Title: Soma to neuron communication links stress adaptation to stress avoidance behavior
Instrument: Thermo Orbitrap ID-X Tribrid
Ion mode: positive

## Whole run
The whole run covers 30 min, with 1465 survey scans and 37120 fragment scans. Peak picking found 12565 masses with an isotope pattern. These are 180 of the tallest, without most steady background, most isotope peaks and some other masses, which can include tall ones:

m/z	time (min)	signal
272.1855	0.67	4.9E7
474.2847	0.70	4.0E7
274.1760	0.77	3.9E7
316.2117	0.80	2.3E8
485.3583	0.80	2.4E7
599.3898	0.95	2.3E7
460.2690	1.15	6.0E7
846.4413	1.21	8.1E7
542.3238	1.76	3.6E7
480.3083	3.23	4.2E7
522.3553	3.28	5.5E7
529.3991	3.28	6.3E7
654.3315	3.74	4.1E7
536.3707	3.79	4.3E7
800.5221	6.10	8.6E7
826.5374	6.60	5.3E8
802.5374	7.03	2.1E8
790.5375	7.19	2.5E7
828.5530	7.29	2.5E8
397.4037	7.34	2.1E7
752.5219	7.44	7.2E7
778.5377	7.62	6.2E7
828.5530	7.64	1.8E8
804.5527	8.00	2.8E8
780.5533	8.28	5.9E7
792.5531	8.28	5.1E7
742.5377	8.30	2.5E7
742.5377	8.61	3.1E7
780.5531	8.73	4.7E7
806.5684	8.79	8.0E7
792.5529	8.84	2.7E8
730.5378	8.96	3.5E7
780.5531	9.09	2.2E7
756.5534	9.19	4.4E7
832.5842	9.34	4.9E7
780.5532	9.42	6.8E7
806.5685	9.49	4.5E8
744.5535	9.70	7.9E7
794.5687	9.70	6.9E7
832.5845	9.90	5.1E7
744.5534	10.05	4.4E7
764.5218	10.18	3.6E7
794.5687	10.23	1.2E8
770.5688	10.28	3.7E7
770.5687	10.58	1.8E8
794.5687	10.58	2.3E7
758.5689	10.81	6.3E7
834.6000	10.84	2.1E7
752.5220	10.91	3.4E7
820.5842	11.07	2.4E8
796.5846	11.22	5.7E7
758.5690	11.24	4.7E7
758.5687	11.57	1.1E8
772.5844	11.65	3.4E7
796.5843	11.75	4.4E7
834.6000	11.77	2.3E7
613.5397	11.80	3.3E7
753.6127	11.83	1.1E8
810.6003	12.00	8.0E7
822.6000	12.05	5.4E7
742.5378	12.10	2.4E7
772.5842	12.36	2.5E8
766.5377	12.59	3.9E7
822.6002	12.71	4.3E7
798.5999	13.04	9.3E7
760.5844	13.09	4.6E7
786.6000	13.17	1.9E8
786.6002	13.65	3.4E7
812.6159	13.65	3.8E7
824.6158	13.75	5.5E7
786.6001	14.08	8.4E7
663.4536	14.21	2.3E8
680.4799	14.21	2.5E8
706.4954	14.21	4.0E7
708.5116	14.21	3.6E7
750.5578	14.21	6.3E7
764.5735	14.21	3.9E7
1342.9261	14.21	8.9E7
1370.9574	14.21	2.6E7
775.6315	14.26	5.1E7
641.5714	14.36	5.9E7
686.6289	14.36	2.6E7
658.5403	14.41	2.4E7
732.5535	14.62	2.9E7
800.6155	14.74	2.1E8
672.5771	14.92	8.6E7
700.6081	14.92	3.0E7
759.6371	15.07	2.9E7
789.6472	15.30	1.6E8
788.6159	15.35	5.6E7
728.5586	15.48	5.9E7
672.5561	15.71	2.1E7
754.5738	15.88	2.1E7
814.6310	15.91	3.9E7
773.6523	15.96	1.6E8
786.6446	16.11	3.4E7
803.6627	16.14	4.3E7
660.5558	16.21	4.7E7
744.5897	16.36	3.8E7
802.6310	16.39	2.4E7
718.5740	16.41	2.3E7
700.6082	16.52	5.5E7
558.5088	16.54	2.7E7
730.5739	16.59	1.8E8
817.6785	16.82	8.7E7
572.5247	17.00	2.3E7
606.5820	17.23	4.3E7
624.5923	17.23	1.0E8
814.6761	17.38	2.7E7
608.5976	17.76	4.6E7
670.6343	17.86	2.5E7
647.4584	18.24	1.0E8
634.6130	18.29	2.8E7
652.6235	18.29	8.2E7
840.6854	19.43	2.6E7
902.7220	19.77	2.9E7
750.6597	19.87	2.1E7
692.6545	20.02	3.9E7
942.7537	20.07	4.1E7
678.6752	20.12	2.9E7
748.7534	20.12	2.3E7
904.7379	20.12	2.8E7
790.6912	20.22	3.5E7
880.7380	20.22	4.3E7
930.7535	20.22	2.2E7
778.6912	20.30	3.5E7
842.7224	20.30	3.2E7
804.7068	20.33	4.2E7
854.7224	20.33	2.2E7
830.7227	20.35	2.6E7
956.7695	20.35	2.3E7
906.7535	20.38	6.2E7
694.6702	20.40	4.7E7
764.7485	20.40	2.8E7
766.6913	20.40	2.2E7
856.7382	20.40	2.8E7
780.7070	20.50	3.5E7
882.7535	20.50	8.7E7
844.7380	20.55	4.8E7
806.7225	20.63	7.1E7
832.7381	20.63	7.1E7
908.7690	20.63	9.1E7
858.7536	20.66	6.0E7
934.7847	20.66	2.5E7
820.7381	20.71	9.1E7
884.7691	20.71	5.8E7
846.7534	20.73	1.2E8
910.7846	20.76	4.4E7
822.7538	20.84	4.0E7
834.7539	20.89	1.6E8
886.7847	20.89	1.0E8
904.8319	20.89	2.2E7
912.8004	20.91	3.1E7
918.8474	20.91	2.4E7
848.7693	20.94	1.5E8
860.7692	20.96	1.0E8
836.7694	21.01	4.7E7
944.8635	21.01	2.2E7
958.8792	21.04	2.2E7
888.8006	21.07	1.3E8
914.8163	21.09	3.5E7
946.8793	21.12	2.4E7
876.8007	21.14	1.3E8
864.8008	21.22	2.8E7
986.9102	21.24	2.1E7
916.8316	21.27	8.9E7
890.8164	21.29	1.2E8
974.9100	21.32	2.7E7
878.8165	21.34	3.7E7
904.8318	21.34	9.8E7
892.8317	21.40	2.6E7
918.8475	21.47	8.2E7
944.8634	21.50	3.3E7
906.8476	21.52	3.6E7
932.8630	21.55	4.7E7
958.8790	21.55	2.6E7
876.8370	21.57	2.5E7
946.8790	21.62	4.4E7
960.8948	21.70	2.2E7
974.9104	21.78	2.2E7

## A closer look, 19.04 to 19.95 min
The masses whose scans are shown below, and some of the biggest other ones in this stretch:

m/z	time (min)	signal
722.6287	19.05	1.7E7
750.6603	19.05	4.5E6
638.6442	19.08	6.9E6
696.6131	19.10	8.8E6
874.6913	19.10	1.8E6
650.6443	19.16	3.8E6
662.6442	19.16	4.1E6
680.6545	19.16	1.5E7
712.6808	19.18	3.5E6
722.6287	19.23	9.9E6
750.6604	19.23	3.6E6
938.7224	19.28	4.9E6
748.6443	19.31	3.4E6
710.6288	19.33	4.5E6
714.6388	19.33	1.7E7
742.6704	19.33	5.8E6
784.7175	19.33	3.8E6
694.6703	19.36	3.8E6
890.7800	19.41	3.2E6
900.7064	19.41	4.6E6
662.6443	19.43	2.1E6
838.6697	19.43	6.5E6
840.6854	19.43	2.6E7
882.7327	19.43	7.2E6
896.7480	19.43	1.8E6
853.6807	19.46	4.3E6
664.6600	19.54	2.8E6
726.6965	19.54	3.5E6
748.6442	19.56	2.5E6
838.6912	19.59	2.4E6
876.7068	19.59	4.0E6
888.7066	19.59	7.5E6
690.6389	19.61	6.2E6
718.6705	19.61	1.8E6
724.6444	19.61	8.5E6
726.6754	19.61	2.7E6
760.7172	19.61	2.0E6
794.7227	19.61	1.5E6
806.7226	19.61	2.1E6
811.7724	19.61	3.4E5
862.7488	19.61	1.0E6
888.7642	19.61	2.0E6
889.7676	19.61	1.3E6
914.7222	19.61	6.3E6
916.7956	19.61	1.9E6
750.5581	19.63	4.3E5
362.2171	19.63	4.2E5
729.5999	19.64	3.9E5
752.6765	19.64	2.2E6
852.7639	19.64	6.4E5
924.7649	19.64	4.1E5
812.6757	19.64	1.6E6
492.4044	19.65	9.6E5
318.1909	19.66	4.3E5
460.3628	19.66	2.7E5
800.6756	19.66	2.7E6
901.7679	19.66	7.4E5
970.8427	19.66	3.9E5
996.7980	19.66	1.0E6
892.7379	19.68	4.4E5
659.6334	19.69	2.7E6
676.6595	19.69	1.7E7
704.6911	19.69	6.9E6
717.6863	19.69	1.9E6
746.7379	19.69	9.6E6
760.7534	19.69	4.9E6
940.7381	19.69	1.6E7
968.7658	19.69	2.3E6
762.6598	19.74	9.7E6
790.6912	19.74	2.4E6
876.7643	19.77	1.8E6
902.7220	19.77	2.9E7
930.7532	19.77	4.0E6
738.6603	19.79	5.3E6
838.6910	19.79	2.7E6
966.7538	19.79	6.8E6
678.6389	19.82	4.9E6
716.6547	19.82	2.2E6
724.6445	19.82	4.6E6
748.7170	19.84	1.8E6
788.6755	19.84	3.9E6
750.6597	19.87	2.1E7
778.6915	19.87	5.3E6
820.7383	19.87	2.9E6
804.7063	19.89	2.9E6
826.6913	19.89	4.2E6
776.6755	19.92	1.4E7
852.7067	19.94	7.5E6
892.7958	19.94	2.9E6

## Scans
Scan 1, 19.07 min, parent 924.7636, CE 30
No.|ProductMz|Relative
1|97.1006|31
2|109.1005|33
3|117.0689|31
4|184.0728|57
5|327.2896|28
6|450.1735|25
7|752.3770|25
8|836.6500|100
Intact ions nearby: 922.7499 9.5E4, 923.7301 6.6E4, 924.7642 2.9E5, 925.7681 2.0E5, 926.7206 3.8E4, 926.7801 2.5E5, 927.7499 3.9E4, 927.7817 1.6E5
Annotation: Low-mass fragments fit 109.1005 C8H13+, 97.1006 C7H13+.

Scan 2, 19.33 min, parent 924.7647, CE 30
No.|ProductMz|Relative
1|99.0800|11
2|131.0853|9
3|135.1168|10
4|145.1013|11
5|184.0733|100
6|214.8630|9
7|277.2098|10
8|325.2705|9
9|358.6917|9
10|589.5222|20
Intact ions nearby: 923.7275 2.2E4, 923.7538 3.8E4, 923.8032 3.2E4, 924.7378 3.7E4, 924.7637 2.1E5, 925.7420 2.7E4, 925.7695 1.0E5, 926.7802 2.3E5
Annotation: Low-mass fragments fit 145.1013 C11H13+, 135.1168 C10H15+, 131.0853 C10H11+, 99.0800 C6H11O+.

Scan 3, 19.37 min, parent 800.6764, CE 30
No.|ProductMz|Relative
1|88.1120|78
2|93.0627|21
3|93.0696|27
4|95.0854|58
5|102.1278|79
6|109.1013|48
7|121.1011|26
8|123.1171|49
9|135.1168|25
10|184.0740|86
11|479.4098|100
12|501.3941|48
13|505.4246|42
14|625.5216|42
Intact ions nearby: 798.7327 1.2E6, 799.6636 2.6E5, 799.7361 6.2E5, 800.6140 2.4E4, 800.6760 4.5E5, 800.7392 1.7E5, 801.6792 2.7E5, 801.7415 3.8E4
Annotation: Low-mass fragments fit 135.1168 C10H15+, 121.1011 C9H13+, 109.1013 C8H13+, 102.1278 C6H16N+, 95.0854 C7H11+, 93.0696 C7H9+, 88.1120 C5H14N+.

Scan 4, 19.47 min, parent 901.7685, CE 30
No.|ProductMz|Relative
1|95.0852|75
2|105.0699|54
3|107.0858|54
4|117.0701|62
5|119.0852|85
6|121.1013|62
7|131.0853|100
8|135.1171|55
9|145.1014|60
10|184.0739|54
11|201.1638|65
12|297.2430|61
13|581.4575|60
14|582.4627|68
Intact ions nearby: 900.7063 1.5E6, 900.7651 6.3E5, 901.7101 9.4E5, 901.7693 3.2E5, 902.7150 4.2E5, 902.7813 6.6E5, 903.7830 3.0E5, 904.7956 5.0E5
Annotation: Low-mass fragments fit 131.0853 C10H11+, 121.1013 C9H13+, 119.0852 C9H11+, 105.0699 C8H9+, 95.0852 C7H11+. The spectrum may be mixed.

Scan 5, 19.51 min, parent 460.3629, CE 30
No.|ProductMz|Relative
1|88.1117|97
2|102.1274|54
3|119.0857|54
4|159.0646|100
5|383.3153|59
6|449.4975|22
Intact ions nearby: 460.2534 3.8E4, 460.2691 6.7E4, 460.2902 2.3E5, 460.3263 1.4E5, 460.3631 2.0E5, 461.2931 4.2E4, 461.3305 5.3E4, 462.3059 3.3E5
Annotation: Composition C25H50NO6+; not identified further. Estimated probability 0.96.
Peaks:
- 119.0857 C9H11+
- 159.0646 C7H11O4+
- 383.3153 C23H43O4+ (loss of C2H7NO2)

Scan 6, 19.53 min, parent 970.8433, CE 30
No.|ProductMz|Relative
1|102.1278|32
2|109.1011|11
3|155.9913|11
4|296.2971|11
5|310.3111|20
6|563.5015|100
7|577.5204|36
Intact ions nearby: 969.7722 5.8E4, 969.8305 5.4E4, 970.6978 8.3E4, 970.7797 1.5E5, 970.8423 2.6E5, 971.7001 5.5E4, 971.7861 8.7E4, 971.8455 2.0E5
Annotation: Low-mass fragments fit 109.1011 C8H13+, 102.1278 C6H16N+. The spectrum may be mixed.

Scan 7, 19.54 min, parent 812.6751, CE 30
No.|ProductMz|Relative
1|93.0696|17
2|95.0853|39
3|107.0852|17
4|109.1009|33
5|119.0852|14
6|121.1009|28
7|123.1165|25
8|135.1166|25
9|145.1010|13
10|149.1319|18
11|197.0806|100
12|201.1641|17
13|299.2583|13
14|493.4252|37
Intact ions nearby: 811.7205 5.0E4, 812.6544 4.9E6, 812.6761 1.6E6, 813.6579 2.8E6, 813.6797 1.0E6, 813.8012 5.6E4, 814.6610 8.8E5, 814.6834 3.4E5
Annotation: Tentative composition C51H90NO6+.
Peaks:
- 93.0696 C7H9+
- 95.0853 C7H11+
- 107.0852 C8H11+
- 109.1009 C8H13+
- 119.0852 C9H11+
- 121.1009 C9H13+
- 123.1165 C9H15+
- 135.1166 C10H15+
- 145.1010 C11H13+
- 149.1319 C11H17+
- 197.0806 C10H13O4+
- 201.1641 C15H21+
- 299.2583 C18H35O3+
- 493.4252 C31H57O4+

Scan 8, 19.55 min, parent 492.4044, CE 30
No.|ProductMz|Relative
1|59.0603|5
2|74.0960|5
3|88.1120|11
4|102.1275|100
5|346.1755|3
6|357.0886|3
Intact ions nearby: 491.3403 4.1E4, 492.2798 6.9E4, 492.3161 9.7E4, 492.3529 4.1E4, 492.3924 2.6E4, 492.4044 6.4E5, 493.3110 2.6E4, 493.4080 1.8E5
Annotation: Tentative composition C30H54NO4+. Estimated probability 0.65.
Peaks:
- 74.0960 C4H12N+
- 88.1120 C5H14N+
- 102.1275 C6H16N+

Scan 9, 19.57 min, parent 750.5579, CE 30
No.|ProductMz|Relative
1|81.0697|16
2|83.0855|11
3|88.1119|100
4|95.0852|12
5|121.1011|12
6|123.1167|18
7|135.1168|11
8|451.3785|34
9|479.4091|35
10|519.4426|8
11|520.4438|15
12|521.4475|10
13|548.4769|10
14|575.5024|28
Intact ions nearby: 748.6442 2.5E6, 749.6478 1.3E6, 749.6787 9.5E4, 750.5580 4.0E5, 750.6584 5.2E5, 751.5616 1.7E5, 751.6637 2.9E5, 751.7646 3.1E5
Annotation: Low-mass fragments fit 135.1168 C10H15+, 123.1167 C9H15+, 121.1011 C9H13+, 95.0852 C7H11+, 88.1119 C5H14N+, 83.0855 C6H11+, 81.0697 C6H9+. The spectrum may be mixed.

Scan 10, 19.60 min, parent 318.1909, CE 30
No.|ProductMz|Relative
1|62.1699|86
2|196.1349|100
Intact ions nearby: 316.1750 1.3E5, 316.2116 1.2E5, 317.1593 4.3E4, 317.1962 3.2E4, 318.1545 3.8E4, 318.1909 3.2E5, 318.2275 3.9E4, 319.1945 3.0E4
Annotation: Tentative composition C15H28NO6+. A better scan would help confirm this.

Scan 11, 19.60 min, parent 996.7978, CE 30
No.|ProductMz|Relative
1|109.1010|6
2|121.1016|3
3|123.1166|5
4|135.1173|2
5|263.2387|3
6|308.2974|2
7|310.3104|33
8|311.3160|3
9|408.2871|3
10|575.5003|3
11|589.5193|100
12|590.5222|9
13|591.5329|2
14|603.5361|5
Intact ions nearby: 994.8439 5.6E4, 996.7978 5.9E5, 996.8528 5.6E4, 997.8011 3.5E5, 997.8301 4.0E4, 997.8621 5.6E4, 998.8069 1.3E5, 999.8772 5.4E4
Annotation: [M+H]+ of C58H110NO9P; a weak lead is CCCCCC=CCC=CCCCCCCCC(=O)OC(COC(=O)CCCCCCCCCCCCCCCC)COP(=O)(O)OCCNC(=O)CCCCCCCCCCCCCCCCC or something close to it. Estimated probability 0.53. Class: Glycerophospholipids.
Peaks:
- 109.1010 C8H13+
- 123.1166 C9H15+
- 310.3104 C20H40NO+
- 589.5193 C38H69O4+
Chance of each structure for C58H110NO9P [M+H]+:
- CCCCCC=CCC=CCCCCCCCC(=O)OC(COC(=O)CCCCCCCCCCCCCCCC)COP(=O)(O)OCCNC(=O)CCCCCCCCCCCCCCCCC 0.19
- CCCCCC=CCC=CCCCCCCCC(=O)OCC(COP(=O)(O)OCCNC(=O)CCCCCCCCCCCCCCCCC)OC(=O)CCCCCCCCCCCCCCCC 0.13
- none of these 0.68

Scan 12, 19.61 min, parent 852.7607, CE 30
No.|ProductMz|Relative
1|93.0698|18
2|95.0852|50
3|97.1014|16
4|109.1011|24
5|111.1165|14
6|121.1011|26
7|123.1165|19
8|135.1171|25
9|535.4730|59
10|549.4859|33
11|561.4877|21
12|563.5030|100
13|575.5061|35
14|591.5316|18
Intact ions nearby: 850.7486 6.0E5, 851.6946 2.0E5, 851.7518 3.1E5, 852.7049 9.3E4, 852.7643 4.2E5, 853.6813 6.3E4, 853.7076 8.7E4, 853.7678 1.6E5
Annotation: Low-mass fragments fit 123.1165 C9H15+, 121.1011 C9H13+, 111.1165 C8H15+, 109.1011 C8H13+, 97.1014 C7H13+, 95.0852 C7H11+, 93.0698 C7H9+.

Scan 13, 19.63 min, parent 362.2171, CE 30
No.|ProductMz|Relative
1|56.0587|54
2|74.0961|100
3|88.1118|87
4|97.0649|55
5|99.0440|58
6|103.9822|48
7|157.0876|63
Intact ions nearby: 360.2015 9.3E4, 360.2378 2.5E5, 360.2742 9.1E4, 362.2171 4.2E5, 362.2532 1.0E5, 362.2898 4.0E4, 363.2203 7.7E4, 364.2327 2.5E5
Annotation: Tentative composition C17H32NO7+. A better scan would help confirm this. Estimated probability 0.85.
Peaks:
- 97.0649 C6H9O+
- 99.0440 C5H7O2+
- 157.0876 C11H11N+•

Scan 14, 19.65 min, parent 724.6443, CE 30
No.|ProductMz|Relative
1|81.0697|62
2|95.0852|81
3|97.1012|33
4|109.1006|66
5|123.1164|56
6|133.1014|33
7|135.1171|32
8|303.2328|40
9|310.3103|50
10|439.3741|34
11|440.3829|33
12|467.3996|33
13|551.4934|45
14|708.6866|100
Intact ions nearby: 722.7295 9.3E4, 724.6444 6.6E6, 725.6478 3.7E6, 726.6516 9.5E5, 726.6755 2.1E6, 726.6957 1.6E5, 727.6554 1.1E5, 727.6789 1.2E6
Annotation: Tentative composition C44H86NO6+. Estimated probability 0.56.
Peaks:
- 81.0697 C6H9+
- 95.0852 C7H11+
- 97.1012 C7H13+
- 109.1006 C8H13+
- 123.1164 C9H15+
- 133.1014 C10H13+
- 135.1171 C10H15+
- 310.3103 C20H40NO+

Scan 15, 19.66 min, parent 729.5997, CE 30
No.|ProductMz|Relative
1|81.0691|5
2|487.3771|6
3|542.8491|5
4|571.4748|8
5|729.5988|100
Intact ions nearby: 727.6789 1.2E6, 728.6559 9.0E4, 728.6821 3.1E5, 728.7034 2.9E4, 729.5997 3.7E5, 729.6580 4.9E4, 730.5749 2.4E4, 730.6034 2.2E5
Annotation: Composition C44H82NaO6+; not identified further. This ion alone may not settle the call.

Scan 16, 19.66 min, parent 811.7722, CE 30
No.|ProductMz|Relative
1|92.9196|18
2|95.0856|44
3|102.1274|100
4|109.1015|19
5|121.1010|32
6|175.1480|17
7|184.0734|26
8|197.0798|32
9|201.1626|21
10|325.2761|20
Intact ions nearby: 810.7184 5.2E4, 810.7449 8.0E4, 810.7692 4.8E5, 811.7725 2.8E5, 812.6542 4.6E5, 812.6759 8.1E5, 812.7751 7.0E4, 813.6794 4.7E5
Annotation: Low-mass fragments fit 121.1010 C9H13+, 102.1274 C6H16N+, 95.0856 C7H11+.

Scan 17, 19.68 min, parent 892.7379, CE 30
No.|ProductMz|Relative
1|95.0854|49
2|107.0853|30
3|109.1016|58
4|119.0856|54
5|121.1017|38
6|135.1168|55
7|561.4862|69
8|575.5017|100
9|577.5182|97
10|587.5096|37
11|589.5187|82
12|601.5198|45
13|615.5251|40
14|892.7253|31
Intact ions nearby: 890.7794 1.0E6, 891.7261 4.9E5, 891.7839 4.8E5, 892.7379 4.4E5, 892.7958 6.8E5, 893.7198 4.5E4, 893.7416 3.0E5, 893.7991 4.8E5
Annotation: Tentative composition C57H98NO6+. A better scan would help confirm this. Estimated probability 0.70. The spectrum may be mixed.
Peaks:
- 95.0854 C7H11+
- 107.0853 C8H11+
- 109.1016 C8H13+
- 119.0856 C9H11+
- 121.1017 C9H13+
- 135.1168 C10H15+
- 561.4862 C36H65O4+
- 575.5017 C37H67O4+
- 577.5182 C37H69O4+
- 589.5187 C38H69O4+
- 601.5198 C42H67NO+•

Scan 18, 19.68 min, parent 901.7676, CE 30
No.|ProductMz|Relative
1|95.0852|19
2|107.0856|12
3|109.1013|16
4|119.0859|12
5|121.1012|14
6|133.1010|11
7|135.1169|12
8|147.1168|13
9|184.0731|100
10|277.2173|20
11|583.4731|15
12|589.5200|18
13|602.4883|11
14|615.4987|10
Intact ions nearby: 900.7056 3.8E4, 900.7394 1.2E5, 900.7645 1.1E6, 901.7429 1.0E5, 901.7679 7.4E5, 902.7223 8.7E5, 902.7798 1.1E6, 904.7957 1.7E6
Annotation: Low-mass fragments fit 147.1168 C11H15+, 135.1169 C10H15+, 133.1010 C10H13+, 121.1012 C9H13+, 109.1013 C8H13+, 107.0856 C8H11+, 95.0852 C7H11+.

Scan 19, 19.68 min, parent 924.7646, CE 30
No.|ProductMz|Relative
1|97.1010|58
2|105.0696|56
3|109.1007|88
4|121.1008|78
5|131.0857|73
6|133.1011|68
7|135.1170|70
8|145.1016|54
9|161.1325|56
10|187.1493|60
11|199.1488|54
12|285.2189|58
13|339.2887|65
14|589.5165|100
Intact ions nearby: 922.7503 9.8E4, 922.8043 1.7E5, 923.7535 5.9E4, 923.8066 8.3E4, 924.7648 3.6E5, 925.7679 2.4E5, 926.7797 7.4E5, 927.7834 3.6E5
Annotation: Tentative composition C56H103NNaO7+. This ion alone may not settle the call. Estimated probability 0.79.
Peaks:
- 97.1010 C7H13+
- 105.0696 C8H9+
- 109.1007 C8H13+
- 121.1008 C9H13+
- 131.0857 C10H11+
- 133.1011 C10H13+
- 135.1170 C10H15+
- 145.1016 C11H13+
- 161.1325 C12H17+
- 285.2189 C18H30NaO+
- 339.2887 C21H39O3+

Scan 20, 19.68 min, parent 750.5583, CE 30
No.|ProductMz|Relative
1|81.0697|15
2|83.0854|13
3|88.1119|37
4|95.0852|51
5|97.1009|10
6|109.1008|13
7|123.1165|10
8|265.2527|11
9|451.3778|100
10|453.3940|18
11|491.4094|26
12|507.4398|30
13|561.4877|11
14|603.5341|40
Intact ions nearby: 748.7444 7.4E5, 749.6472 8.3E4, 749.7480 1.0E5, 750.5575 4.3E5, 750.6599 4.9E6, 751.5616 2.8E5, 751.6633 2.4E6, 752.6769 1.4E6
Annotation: Low-mass fragments fit 123.1165 C9H15+, 109.1008 C8H13+, 97.1009 C7H13+, 95.0852 C7H11+, 88.1119 C5H14N+, 83.0854 C6H11+, 81.0697 C6H9+. Ranked ion formulas (unconfirmed): C47H77NO4P+, score 0.17. The spectrum may be mixed.

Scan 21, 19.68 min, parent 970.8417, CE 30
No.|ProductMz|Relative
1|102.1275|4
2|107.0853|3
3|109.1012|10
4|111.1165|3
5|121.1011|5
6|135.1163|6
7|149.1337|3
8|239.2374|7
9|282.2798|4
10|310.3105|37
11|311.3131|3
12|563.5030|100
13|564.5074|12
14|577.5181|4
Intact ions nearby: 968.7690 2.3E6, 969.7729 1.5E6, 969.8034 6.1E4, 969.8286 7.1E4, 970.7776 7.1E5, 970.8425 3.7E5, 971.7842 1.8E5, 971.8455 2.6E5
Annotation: Low-mass fragments fit 135.1163 C10H15+, 109.1012 C8H13+. The spectrum may be mixed.

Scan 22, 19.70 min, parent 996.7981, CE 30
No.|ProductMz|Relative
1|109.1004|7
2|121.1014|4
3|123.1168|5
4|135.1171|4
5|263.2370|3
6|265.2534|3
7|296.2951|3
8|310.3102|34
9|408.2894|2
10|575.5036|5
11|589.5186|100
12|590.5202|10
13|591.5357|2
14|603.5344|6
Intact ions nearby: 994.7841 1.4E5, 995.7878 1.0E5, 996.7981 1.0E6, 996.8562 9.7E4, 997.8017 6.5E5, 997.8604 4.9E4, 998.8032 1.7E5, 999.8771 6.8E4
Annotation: [M+H]+ of C58H110NO9P; a weak lead is CCCCCC=CCC=CCCCCCCCC(=O)OC(COC(=O)CCCCCCCCCCCCCCCC)COP(=O)(O)OCCNC(=O)CCCCCCCCCCCCCCCCC or something close to it. Estimated probability 0.53. Class: Glycerophospholipids.
Peaks:
- 109.1004 C8H13+
- 123.1168 C9H15+
- 310.3102 C20H40NO+
- 575.5036 C37H67O4+
- 589.5186 C38H69O4+
- 603.5344 C39H71O4+
Chance of each structure for C58H110NO9P [M+H]+:
- CCCCCC=CCC=CCCCCCCCC(=O)OC(COC(=O)CCCCCCCCCCCCCCCC)COP(=O)(O)OCCNC(=O)CCCCCCCCCCCCCCCCC 0.19
- CCCCCC=CCC=CCCCCCCCC(=O)OCC(COP(=O)(O)OCCNC(=O)CCCCCCCCCCCCCCCCC)OC(=O)CCCCCCCCCCCCCCCC 0.13
- none of these 0.68

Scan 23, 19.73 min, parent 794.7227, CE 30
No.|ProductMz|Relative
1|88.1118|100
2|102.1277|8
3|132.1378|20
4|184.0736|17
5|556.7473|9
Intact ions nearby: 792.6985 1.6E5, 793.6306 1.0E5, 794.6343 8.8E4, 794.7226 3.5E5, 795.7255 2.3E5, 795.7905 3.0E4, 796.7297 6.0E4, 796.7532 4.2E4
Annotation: Tentative composition C49H96NO6+. Estimated probability 0.53.
Peaks:
- 88.1118 C5H14N+
- 102.1277 C6H16N+
- 132.1378 C7H18NO+

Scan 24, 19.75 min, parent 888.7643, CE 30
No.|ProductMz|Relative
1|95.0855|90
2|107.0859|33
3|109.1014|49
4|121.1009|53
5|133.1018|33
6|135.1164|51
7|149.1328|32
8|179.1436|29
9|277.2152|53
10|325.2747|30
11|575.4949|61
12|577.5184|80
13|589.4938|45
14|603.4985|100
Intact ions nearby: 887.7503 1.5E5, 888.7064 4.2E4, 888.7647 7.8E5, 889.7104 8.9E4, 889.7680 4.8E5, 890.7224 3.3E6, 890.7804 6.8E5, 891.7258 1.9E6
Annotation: Low-mass fragments fit 135.1164 C10H15+, 121.1009 C9H13+, 109.1014 C8H13+, 95.0855 C7H11+.

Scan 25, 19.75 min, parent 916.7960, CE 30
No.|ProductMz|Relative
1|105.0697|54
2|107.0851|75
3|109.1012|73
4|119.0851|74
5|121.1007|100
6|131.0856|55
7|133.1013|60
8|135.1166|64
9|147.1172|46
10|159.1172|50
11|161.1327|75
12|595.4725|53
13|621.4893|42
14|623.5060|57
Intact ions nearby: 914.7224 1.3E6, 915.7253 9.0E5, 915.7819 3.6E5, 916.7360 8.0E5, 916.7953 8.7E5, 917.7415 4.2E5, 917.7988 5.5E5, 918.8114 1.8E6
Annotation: Tentative composition C57H106NO7+. Estimated probability 0.55.
Peaks:
- 105.0697 C8H9+
- 107.0851 C8H11+
- 109.1012 C8H13+
- 119.0851 C9H11+
- 121.1007 C9H13+
- 131.0856 C10H11+
- 133.1013 C10H13+
- 135.1166 C10H15+
- 147.1172 C11H15+
- 159.1172 C12H15+
- 161.1327 C12H17+

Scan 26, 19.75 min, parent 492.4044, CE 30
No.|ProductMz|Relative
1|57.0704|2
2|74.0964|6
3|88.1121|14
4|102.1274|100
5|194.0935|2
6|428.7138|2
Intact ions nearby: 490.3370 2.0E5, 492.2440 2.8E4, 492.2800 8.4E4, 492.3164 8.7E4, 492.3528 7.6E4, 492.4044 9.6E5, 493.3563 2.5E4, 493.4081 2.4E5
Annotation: Tentative composition C30H54NO4+. Estimated probability 0.80.

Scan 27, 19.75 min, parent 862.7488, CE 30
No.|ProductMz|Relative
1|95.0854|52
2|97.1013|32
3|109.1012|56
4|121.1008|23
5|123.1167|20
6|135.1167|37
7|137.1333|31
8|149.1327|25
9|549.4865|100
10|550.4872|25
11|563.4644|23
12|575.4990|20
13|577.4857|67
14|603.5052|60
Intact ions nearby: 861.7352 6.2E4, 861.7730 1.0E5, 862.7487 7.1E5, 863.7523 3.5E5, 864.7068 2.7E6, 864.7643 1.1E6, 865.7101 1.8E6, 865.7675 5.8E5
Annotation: Tentative composition C53H100NO7+. Estimated probability 0.83.
Peaks:
- 95.0854 C7H11+
- 97.1013 C7H13+
- 109.1012 C8H13+
- 121.1008 C9H13+
- 123.1167 C9H15+
- 135.1167 C10H15+
- 149.1327 C11H17+
- 549.4865 C35H65O4+
- 563.4644 C35H63O5+

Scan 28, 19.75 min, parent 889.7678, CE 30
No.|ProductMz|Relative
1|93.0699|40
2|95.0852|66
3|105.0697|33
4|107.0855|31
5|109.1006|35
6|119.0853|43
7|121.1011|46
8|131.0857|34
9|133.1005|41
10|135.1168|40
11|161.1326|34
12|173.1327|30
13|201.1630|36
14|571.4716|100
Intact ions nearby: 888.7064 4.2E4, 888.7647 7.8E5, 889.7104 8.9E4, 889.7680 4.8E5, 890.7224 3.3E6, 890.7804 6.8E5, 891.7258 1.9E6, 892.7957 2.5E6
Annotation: Low-mass fragments fit 161.1326 C12H17+, 135.1168 C10H15+, 133.1005 C10H13+, 121.1011 C9H13+, 119.0853 C9H11+, 109.1006 C8H13+, 107.0855 C8H11+, 105.0697 C8H9+, 95.0852 C7H11+, 93.0699 C7H9+.

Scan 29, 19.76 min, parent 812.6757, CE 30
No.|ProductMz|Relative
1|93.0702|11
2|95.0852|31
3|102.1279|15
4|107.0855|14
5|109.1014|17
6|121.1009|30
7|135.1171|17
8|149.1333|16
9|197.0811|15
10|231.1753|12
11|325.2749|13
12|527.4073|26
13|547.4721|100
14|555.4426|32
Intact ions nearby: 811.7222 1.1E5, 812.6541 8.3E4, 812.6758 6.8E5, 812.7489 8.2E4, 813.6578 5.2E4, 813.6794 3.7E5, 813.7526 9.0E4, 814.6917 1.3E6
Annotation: Tentative composition C51H90NO6+.
Peaks:
- 93.0702 C7H9+
- 95.0852 C7H11+
- 107.0855 C8H11+
- 109.1014 C8H13+
- 121.1009 C9H13+
- 135.1171 C10H15+
- 197.0811 C10H13O4+
- 325.2749 C23H35N+•
- 527.4073 C34H55O4+
- 547.4721 C35H63O4+

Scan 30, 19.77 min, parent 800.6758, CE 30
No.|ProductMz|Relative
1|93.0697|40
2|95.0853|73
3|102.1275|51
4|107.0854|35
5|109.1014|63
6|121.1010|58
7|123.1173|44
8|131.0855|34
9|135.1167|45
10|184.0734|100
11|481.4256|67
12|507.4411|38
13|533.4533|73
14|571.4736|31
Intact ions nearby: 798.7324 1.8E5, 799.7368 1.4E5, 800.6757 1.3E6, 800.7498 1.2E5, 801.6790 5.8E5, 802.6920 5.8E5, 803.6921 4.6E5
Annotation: Formula only (level 4): ion C50H90NO6+; adduct uncertain.
Peaks:
- 93.0697 C7H9+
- 95.0853 C7H11+
- 102.1275 C6H16N+
- 107.0854 C8H11+
- 109.1014 C8H13+
- 121.1010 C9H13+
- 123.1173 C9H15+
- 131.0855 C10H11+
- 135.1167 C10H15+
- 481.4256 C33H55NO+•
- 507.4411 C32H59O4+

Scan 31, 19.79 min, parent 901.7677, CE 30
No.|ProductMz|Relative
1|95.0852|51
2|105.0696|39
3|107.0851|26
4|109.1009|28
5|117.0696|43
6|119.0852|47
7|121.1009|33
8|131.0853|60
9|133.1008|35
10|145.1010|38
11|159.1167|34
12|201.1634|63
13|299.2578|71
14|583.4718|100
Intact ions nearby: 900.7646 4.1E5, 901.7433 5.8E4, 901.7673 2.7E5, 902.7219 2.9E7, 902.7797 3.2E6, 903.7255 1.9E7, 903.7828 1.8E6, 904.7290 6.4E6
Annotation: Tentative composition C56H102NO7+.

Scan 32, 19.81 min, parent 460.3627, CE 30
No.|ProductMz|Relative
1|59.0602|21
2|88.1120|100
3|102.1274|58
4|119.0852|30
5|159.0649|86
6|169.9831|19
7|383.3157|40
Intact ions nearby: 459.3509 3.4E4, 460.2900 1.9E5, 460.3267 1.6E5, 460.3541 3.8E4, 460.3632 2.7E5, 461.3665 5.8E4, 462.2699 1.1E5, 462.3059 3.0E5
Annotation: Composition C25H50NO6+; not identified further. Estimated probability 0.96.
Peaks:
- 119.0852 C9H11+
- 159.0649 C7H11O4+
- 383.3157 C23H43O4+ (loss of C2H7NO2)

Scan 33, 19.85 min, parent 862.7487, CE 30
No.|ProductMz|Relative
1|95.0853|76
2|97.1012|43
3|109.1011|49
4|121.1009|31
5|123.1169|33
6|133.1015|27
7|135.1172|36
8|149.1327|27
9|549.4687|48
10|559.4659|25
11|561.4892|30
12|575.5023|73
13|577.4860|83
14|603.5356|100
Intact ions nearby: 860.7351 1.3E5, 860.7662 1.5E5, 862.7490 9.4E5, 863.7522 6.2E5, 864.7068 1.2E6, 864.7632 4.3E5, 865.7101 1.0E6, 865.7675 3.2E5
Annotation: Tentative composition C53H100NO7+. A better scan would help confirm this. Estimated probability 0.81.
Peaks:
- 95.0853 C7H11+
- 97.1012 C7H13+
- 109.1011 C8H13+
- 121.1009 C9H13+
- 123.1169 C9H15+
- 133.1015 C10H13+
- 135.1172 C10H15+
- 149.1327 C11H17+
- 575.5023 C37H67O4+

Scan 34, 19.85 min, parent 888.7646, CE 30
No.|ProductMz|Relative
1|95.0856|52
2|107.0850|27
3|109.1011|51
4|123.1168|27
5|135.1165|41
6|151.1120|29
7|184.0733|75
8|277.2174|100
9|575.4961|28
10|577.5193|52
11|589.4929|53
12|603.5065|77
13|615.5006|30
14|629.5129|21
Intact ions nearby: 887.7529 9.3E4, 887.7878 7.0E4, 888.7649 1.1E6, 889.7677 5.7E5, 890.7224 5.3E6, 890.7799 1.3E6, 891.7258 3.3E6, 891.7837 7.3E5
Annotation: Low-mass fragments fit 135.1165 C10H15+, 123.1168 C9H15+, 109.1011 C8H13+, 107.0850 C8H11+, 95.0856 C7H11+.

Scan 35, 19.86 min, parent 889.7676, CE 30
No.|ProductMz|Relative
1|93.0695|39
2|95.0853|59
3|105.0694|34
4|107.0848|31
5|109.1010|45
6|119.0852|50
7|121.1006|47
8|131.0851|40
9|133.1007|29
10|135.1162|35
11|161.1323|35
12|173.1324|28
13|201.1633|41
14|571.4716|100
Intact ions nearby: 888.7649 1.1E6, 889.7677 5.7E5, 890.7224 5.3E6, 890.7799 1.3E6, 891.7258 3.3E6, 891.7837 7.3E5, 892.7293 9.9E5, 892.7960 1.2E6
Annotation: Low-mass fragments fit 173.1324 C13H17+, 161.1323 C12H17+, 135.1162 C10H15+, 133.1007 C10H13+, 131.0851 C10H11+, 121.1006 C9H13+, 119.0852 C9H11+, 109.1010 C8H13+, 107.0848 C8H11+, 105.0694 C8H9+, 95.0853 C7H11+, 93.0695 C7H9+.

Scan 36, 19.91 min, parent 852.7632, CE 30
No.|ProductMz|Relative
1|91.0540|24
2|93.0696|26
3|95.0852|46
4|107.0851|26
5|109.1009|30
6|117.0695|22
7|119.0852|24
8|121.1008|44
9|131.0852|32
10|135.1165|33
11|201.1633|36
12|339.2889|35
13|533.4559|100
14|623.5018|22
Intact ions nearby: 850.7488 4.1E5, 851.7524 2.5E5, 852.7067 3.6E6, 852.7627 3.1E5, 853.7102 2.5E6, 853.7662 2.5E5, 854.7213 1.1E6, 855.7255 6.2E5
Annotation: Low-mass fragments fit 135.1165 C10H15+, 131.0852 C10H11+, 121.1008 C9H13+, 119.0852 C9H11+, 117.0695 C9H9+, 109.1009 C8H13+, 107.0851 C8H11+, 95.0852 C7H11+, 93.0696 C7H9+, 91.0540 C7H7+. The spectrum may be mixed.

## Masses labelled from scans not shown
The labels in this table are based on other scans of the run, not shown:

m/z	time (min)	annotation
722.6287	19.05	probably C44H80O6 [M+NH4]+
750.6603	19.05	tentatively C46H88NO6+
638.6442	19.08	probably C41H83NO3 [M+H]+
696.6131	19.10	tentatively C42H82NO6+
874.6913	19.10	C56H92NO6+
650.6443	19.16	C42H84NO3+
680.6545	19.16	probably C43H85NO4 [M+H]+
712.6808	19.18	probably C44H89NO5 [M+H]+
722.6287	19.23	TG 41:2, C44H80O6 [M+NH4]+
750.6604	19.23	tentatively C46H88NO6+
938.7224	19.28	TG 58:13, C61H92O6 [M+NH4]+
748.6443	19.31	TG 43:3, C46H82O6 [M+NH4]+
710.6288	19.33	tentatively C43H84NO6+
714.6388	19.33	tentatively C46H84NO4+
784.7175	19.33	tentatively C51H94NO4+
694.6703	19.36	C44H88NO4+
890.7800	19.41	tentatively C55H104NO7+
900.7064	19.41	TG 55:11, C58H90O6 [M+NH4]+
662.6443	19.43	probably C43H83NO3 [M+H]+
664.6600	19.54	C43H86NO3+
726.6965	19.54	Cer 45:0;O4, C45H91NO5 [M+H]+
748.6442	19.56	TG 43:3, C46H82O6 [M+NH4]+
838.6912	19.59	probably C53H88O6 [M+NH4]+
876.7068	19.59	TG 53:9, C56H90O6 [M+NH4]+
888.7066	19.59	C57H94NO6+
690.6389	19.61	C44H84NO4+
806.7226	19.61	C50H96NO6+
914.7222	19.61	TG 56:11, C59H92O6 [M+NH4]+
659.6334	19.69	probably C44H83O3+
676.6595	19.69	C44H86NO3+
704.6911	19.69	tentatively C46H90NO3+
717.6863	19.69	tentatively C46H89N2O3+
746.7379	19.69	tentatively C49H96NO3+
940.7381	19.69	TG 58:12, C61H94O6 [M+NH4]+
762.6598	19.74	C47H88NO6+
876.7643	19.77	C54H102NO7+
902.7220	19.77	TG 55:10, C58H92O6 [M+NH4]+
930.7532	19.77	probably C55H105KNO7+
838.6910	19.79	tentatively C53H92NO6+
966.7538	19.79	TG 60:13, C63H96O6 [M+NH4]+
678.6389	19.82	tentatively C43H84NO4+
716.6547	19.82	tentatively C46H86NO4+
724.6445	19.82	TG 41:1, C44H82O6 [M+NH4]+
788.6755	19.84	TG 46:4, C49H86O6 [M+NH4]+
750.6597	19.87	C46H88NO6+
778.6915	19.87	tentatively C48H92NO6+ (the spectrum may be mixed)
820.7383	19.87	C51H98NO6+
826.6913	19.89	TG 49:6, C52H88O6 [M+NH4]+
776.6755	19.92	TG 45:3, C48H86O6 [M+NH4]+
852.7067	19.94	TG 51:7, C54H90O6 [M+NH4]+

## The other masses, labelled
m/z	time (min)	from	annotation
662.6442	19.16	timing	probably [M+H-H2O]+ of the molecule that gives 680.6545 (C43H85NO4)
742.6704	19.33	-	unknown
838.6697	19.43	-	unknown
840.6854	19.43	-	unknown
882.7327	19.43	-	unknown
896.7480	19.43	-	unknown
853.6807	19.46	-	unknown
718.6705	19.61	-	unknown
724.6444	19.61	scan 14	tentatively C44H86NO6+
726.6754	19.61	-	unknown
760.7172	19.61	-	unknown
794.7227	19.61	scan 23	tentatively C49H96NO6+
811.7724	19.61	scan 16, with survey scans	probably an isotope peak of 810.7692
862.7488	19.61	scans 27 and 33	tentatively C53H100NO7+
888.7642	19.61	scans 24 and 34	unknown
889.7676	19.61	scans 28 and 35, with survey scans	probably an isotope peak of 888.7642
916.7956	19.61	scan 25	tentatively C57H106NO7+
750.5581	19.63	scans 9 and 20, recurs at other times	unknown (perhaps background, or a peak's tail)
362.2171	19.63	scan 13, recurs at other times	tentatively C17H32NO7+ (perhaps background, or a peak's tail)
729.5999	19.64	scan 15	probably C44H82NaO6+
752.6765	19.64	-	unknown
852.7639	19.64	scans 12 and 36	unknown
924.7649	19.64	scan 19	tentatively C56H103NNaO7+
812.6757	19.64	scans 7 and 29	tentatively C51H90NO6+
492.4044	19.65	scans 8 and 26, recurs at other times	tentatively C30H54NO4+ (perhaps background, or a peak's tail)
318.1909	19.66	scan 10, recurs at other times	tentatively C15H28NO6+ (perhaps background, or a peak's tail)
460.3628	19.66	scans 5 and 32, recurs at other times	C25H50NO6+ (perhaps background, or a peak's tail)
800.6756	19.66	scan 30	C50H90NO6+
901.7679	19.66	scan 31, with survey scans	probably an isotope peak of 900.7645
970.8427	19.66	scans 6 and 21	unknown
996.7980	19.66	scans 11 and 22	tentatively CCCCCC=CCC=CCCCCCCCC(=O)OC(COC(=O)CCCCCCCCCCCCCCCC)COP(=O)(O)OCCNC(=O)CCCCCCCCCCCCCCCCC or an isomer, C58H110NO9P [M+H]+
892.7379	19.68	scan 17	tentatively C57H98NO6+ (the spectrum may be mixed)
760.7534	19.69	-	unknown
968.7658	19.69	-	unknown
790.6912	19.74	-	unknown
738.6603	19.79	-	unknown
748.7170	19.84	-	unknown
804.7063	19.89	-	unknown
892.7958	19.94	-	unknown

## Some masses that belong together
- At 19.16 min, 2 masses probably come from one molecule, C43H85NO4: 680.6545 [M+H]+ and 662.6442 [M+H-H2O]+.